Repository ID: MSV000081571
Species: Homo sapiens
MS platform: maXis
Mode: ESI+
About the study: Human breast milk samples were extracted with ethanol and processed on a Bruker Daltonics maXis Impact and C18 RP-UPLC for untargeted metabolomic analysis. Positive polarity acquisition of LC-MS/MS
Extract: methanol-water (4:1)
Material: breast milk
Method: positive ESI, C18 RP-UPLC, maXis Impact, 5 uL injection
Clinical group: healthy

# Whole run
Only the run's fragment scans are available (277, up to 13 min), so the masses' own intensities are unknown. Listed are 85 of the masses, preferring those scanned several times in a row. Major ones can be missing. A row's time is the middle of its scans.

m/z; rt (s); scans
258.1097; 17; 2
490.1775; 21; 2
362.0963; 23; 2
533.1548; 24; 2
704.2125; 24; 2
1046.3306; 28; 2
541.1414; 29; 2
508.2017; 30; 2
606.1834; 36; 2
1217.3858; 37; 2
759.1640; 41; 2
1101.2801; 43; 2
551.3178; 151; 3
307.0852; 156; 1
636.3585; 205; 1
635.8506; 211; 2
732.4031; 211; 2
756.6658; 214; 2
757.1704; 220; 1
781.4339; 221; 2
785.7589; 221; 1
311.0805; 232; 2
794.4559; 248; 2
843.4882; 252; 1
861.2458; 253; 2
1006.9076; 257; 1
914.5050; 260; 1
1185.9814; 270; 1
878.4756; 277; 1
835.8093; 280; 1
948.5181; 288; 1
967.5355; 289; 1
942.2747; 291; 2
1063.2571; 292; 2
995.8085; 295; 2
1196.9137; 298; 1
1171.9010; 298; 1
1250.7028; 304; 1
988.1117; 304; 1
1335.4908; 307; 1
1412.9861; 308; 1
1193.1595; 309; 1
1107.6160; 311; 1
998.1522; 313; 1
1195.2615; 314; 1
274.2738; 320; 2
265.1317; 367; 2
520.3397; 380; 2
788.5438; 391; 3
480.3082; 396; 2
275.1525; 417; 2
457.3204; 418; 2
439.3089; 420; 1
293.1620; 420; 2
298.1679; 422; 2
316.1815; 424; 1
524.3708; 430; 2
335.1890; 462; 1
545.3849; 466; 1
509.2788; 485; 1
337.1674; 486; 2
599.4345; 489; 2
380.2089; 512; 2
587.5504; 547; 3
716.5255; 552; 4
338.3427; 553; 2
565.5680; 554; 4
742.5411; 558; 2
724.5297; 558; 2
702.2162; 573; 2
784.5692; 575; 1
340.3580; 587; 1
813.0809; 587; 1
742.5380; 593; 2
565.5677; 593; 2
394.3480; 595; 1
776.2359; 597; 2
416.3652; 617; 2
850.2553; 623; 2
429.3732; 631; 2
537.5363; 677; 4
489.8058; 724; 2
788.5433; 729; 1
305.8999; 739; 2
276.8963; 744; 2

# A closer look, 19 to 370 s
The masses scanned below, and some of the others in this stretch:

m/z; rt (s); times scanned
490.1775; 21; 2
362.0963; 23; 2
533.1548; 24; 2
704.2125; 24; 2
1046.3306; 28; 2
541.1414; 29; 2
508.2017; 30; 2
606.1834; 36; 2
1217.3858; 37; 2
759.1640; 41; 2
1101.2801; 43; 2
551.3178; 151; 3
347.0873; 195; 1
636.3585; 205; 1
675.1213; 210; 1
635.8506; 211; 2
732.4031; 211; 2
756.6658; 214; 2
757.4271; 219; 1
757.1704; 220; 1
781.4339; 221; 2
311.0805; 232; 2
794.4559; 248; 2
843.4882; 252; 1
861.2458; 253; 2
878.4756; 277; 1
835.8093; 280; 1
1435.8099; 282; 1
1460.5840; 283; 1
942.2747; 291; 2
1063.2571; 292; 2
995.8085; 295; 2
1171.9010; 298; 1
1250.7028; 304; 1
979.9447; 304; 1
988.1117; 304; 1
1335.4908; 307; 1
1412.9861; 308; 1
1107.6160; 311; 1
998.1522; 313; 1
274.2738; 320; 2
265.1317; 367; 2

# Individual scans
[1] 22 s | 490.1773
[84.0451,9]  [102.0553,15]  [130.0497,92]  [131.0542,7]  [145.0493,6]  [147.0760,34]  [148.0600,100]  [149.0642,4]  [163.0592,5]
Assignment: Likely magnesium adduct ion: MgC17H30N4O11+. Estimated probability 0.56.

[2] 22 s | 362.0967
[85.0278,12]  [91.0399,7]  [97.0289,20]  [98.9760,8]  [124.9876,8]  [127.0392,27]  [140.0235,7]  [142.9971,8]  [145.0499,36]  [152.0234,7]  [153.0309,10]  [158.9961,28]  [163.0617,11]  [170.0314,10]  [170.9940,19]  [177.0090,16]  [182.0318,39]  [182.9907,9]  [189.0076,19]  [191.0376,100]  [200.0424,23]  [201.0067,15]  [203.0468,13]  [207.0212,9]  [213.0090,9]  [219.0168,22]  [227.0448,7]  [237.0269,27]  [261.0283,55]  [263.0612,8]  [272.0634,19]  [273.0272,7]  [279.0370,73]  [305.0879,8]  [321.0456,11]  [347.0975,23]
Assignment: Small ions: 142.9971 C5H3O5+, 127.0392 C6H7O3+, 97.0289 C5H5O2+, 85.0278 C4H5O2+. No confident formula. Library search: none.

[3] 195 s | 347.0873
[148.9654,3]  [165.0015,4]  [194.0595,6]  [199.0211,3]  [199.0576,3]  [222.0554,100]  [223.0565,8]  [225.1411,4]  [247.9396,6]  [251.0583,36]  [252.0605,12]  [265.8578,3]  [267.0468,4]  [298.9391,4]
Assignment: [M+H]+ of C16H14N2O7; a weak lead is COC(=O)c1c(C)nc(CO)c(C(=O)O)c1-c1ccccc1[N+](=O)[O-] or something close to it. Estimated probability 0.52. Likely class: Benzene and substituted derivatives. This scan alone may not settle the call.
Peak formulas, by exact mass:
- 251.0583 = C15H9NO3+•
- 222.0554 = C14H8NO2+
- 194.0595 = C13H8NO+
Structure candidates for C16H14N2O7 [M+H]+, most likely first:
- 0.31 COC(=O)c1c(C)nc(CO)c(C(=O)O)c1-c1ccccc1[N+](=O)[O-]
- 0.04 COC(=O)c1c(C)nc(CO)c(C(=O)O)c1-c1cccc([N+](=O)[O-])c1 (in silico)
- 0.65 not listed

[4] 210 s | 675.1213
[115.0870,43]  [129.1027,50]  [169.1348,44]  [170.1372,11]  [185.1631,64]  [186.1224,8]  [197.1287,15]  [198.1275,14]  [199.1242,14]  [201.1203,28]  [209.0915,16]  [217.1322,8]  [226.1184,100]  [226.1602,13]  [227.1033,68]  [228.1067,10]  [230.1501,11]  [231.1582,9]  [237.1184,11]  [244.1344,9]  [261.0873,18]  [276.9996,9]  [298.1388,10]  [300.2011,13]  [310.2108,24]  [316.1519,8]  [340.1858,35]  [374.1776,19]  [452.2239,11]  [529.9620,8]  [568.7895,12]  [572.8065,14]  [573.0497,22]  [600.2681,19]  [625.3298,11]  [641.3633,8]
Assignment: Small ions: 129.1027 C6H13N2O+, 115.0870 C5H11N2O+. No confident formula. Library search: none.

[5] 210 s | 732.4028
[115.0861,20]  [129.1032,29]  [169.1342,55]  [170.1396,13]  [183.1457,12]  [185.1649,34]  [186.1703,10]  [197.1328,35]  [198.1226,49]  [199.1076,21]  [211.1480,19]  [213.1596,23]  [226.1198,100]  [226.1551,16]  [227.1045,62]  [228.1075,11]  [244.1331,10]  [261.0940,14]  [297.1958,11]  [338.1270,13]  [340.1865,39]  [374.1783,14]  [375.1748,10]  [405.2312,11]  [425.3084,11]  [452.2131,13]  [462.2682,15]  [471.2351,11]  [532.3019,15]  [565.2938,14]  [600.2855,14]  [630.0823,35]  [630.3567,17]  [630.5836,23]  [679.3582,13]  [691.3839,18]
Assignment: Small ions: 169.1342 C9H17N2O+, 115.0861 C5H11N2O+. No confident formula. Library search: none.

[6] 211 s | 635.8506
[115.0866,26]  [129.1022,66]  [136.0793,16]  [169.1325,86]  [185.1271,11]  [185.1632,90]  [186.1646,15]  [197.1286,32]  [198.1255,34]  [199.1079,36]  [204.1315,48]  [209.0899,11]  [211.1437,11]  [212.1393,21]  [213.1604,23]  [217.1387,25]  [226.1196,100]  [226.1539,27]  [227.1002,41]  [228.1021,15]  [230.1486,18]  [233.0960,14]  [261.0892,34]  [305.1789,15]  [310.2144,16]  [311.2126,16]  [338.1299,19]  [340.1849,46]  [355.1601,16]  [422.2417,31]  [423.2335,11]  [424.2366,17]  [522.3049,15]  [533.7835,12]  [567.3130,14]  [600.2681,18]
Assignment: Small ions: 129.1022 C6H13N2O+, 115.0866 C5H11N2O+. No confident formula. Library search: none.

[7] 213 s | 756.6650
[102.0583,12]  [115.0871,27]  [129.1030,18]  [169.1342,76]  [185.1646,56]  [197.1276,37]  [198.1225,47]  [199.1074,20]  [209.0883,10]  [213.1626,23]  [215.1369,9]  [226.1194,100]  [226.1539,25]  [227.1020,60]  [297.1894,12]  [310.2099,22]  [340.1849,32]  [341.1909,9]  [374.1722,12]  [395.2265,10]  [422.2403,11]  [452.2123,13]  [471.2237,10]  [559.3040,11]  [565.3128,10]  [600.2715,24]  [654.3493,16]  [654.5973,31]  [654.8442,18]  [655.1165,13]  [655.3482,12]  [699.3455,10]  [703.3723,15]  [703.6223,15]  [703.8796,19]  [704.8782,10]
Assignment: Small ions: 169.1342 C9H17N2O+, 129.1030 C6H13N2O+, 115.0871 C5H11N2O+. No confident formula. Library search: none.

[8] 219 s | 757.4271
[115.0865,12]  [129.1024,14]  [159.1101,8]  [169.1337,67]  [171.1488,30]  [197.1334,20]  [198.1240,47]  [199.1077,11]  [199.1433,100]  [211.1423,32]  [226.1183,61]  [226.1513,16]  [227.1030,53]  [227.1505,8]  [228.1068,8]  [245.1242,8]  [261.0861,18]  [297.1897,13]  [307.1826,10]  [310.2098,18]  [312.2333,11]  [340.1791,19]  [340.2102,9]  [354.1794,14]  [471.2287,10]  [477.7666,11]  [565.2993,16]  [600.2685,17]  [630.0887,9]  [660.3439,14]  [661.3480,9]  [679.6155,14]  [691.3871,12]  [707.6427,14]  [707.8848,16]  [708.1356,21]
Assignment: Small ions: 169.1337 C9H17N2O+, 129.1024 C6H13N2O+, 115.0865 C5H11N2O+. No confident formula. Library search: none.

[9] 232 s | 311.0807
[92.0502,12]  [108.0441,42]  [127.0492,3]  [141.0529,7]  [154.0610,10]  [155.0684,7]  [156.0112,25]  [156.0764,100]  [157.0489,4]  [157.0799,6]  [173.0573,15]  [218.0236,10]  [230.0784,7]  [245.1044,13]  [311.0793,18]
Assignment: [M+H]+ of C12H14N4O4S, probably Sulfadimethoxine, COc1cc(NS(=O)(=O)c2ccc(N)cc2)nc(OC)n1. Estimated probability 0.78. Likely class: Benzene and substituted derivatives.
Peak formulas, by exact mass:
- 311.0793 = precursor
- 245.1044 = C12H13N4O2+
- 218.0236 = C6H8N3O4S+ from *S(=O)(=O)Nc1cc(OC)nc(OC)n1
- 156.0764 = C6H10N3O2+ from *Nc1cc(OC)nc(OC)n1
- 156.0112 = C6H6NO2S+ from *S(=O)(=O)c1ccc(N)cc1
- 154.0610 = C6H8N3O2+ from *Nc1cc(OC)nc(OC)n1
- 108.0441 = C6H6NO+
- 92.0502 = C6H6N+ from *c1ccc(N)cc1
Structure candidates for C12H14N4O4S [M+H]+, most likely first:
- 0.78 Sulfadimethoxine, COc1cc(NS(=O)(=O)c2ccc(N)cc2)nc(OC)n1
- 0.09 sulphamoprine, COc1cc(OC)nc(NS(=O)(=O)c2ccc(N)cc2)n1
- 0.05 Sulfadoxine, COc1ncnc(NS(=O)(=O)c2ccc(N)cc2)c1OC
- 0.08 not listed

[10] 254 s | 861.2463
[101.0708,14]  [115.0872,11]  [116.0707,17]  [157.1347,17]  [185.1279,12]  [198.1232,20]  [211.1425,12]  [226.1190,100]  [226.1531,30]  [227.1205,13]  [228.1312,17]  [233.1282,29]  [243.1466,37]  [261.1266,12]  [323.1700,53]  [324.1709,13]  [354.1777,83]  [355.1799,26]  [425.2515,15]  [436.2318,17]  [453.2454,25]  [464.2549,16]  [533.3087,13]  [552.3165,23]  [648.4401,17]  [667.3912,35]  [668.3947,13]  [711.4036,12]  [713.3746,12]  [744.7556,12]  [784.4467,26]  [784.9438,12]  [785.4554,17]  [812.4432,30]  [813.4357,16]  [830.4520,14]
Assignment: Small ions: 116.0707 C5H10NO2+, 115.0872 C5H11N2O+, 101.0708 C4H9N2O+. No confident formula. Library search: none.

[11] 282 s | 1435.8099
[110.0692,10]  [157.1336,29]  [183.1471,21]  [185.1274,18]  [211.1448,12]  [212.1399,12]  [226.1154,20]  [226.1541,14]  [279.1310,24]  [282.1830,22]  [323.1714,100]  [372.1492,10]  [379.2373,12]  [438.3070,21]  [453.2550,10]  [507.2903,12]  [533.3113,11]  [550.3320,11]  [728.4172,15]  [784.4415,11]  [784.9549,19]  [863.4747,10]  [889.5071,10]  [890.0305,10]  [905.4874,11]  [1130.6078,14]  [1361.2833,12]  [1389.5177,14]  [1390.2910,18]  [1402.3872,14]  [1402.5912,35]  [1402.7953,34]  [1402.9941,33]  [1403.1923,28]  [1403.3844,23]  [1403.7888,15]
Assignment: Precursor loses CH4O to 1403.7888. Small ions: 157.1336 C8H17N2O+. No confident formula. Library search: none.

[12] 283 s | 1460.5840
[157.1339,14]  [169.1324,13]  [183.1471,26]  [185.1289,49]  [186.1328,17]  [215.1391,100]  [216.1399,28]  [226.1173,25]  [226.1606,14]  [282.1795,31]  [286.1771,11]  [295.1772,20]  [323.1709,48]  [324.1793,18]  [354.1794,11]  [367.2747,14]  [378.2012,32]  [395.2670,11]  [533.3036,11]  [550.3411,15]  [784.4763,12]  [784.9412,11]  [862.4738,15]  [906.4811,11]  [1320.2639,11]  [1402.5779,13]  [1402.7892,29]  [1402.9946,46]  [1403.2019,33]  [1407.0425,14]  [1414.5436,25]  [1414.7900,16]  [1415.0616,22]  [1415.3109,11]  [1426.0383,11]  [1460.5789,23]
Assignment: Precursor loses C2H6O to 1414.5436. Small ions: 157.1339 C8H17N2O+. No confident formula. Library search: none.

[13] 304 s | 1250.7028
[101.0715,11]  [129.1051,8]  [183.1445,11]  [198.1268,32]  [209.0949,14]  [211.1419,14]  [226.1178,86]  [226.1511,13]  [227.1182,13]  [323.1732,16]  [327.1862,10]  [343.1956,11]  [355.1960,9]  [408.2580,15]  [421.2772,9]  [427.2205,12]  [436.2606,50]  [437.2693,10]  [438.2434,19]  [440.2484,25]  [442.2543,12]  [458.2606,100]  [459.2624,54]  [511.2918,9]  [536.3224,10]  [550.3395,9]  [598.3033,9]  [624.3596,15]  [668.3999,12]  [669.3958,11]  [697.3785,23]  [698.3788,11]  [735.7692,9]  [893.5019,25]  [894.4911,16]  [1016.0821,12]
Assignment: Tentative composition C63H92N15O12+. This ion alone may not settle the call. Estimated probability 0.66.
Peak formulas, by exact mass:
- 323.1732 = C16H19N8+
- 226.1178 = C10H16N3O3+
- 209.0949 = C13H11N3+•
- 198.1268 = C14H16N+
- 101.0715 = C4H9N2O+

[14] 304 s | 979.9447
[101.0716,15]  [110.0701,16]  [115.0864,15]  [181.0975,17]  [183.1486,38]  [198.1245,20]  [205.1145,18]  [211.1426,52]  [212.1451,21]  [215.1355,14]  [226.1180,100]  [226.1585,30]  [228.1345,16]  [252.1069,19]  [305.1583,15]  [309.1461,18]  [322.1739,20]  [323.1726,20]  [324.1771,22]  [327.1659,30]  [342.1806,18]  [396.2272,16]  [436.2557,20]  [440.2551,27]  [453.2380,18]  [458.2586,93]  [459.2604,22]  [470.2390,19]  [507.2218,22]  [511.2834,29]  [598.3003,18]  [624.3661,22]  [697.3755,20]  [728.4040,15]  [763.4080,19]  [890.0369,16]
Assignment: Small ions: 115.0864 C5H11N2O+, 101.0716 C4H9N2O+. No confident formula. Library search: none.

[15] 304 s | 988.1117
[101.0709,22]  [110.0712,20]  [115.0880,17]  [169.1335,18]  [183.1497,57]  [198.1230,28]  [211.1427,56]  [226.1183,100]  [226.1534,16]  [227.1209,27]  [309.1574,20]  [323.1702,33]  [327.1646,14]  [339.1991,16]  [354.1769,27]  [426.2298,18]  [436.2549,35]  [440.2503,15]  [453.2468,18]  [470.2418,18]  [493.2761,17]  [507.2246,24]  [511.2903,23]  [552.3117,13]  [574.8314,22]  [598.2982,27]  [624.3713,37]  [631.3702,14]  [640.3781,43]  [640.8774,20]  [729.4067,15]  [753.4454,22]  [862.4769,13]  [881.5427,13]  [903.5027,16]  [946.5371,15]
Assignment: Small ions: 110.0712 C5H8N3+, 101.0709 C4H9N2O+. Commonly read as 110.0712 (histidine immonium), though other structures fit. No confident formula. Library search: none.

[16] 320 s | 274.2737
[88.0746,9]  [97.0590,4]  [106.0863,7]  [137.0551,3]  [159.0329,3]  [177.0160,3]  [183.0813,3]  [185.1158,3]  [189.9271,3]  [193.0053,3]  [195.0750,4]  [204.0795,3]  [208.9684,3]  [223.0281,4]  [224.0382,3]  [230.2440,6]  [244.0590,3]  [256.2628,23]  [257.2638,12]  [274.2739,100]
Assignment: Composition C16H36NO2+; not identified further.

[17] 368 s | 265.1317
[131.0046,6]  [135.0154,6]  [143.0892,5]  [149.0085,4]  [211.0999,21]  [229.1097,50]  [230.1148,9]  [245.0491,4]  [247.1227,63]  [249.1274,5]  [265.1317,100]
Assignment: Precursor loses 2 H2O to 229.1097, 3 H2O to 211.0999. No confident formula. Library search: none.

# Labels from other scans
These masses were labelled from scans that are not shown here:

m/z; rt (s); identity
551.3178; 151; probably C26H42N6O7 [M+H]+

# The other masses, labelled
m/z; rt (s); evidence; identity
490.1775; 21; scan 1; probably a magnesium adduct ion
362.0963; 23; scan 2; no label
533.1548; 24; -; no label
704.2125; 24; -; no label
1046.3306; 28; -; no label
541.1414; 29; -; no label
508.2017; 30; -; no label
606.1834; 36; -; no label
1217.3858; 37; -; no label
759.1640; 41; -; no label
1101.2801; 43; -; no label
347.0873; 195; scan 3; tentatively COC(=O)c1c(C)nc(CO)c(C(=O)O)c1-c1ccccc1[N+](=O)[O-] or an isomer, C16H14N2O7 [M+H]+
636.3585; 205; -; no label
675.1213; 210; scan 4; no label
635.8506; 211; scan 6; no label
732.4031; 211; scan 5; no label
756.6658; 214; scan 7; no label
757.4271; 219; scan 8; no label
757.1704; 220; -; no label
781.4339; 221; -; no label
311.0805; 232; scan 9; likely Sulfadimethoxine, C12H14N4O4S [M+H]+, often an added standard
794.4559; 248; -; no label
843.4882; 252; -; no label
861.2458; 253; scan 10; no label
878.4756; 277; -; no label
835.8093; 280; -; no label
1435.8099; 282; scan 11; no label
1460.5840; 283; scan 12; no label
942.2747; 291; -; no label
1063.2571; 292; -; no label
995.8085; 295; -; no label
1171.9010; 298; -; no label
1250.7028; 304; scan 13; tentatively C63H92N15O12+
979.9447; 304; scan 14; no label
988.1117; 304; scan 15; no label
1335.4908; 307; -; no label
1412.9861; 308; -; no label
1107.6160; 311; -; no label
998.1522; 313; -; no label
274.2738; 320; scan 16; probably C16H36NO2+
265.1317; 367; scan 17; no label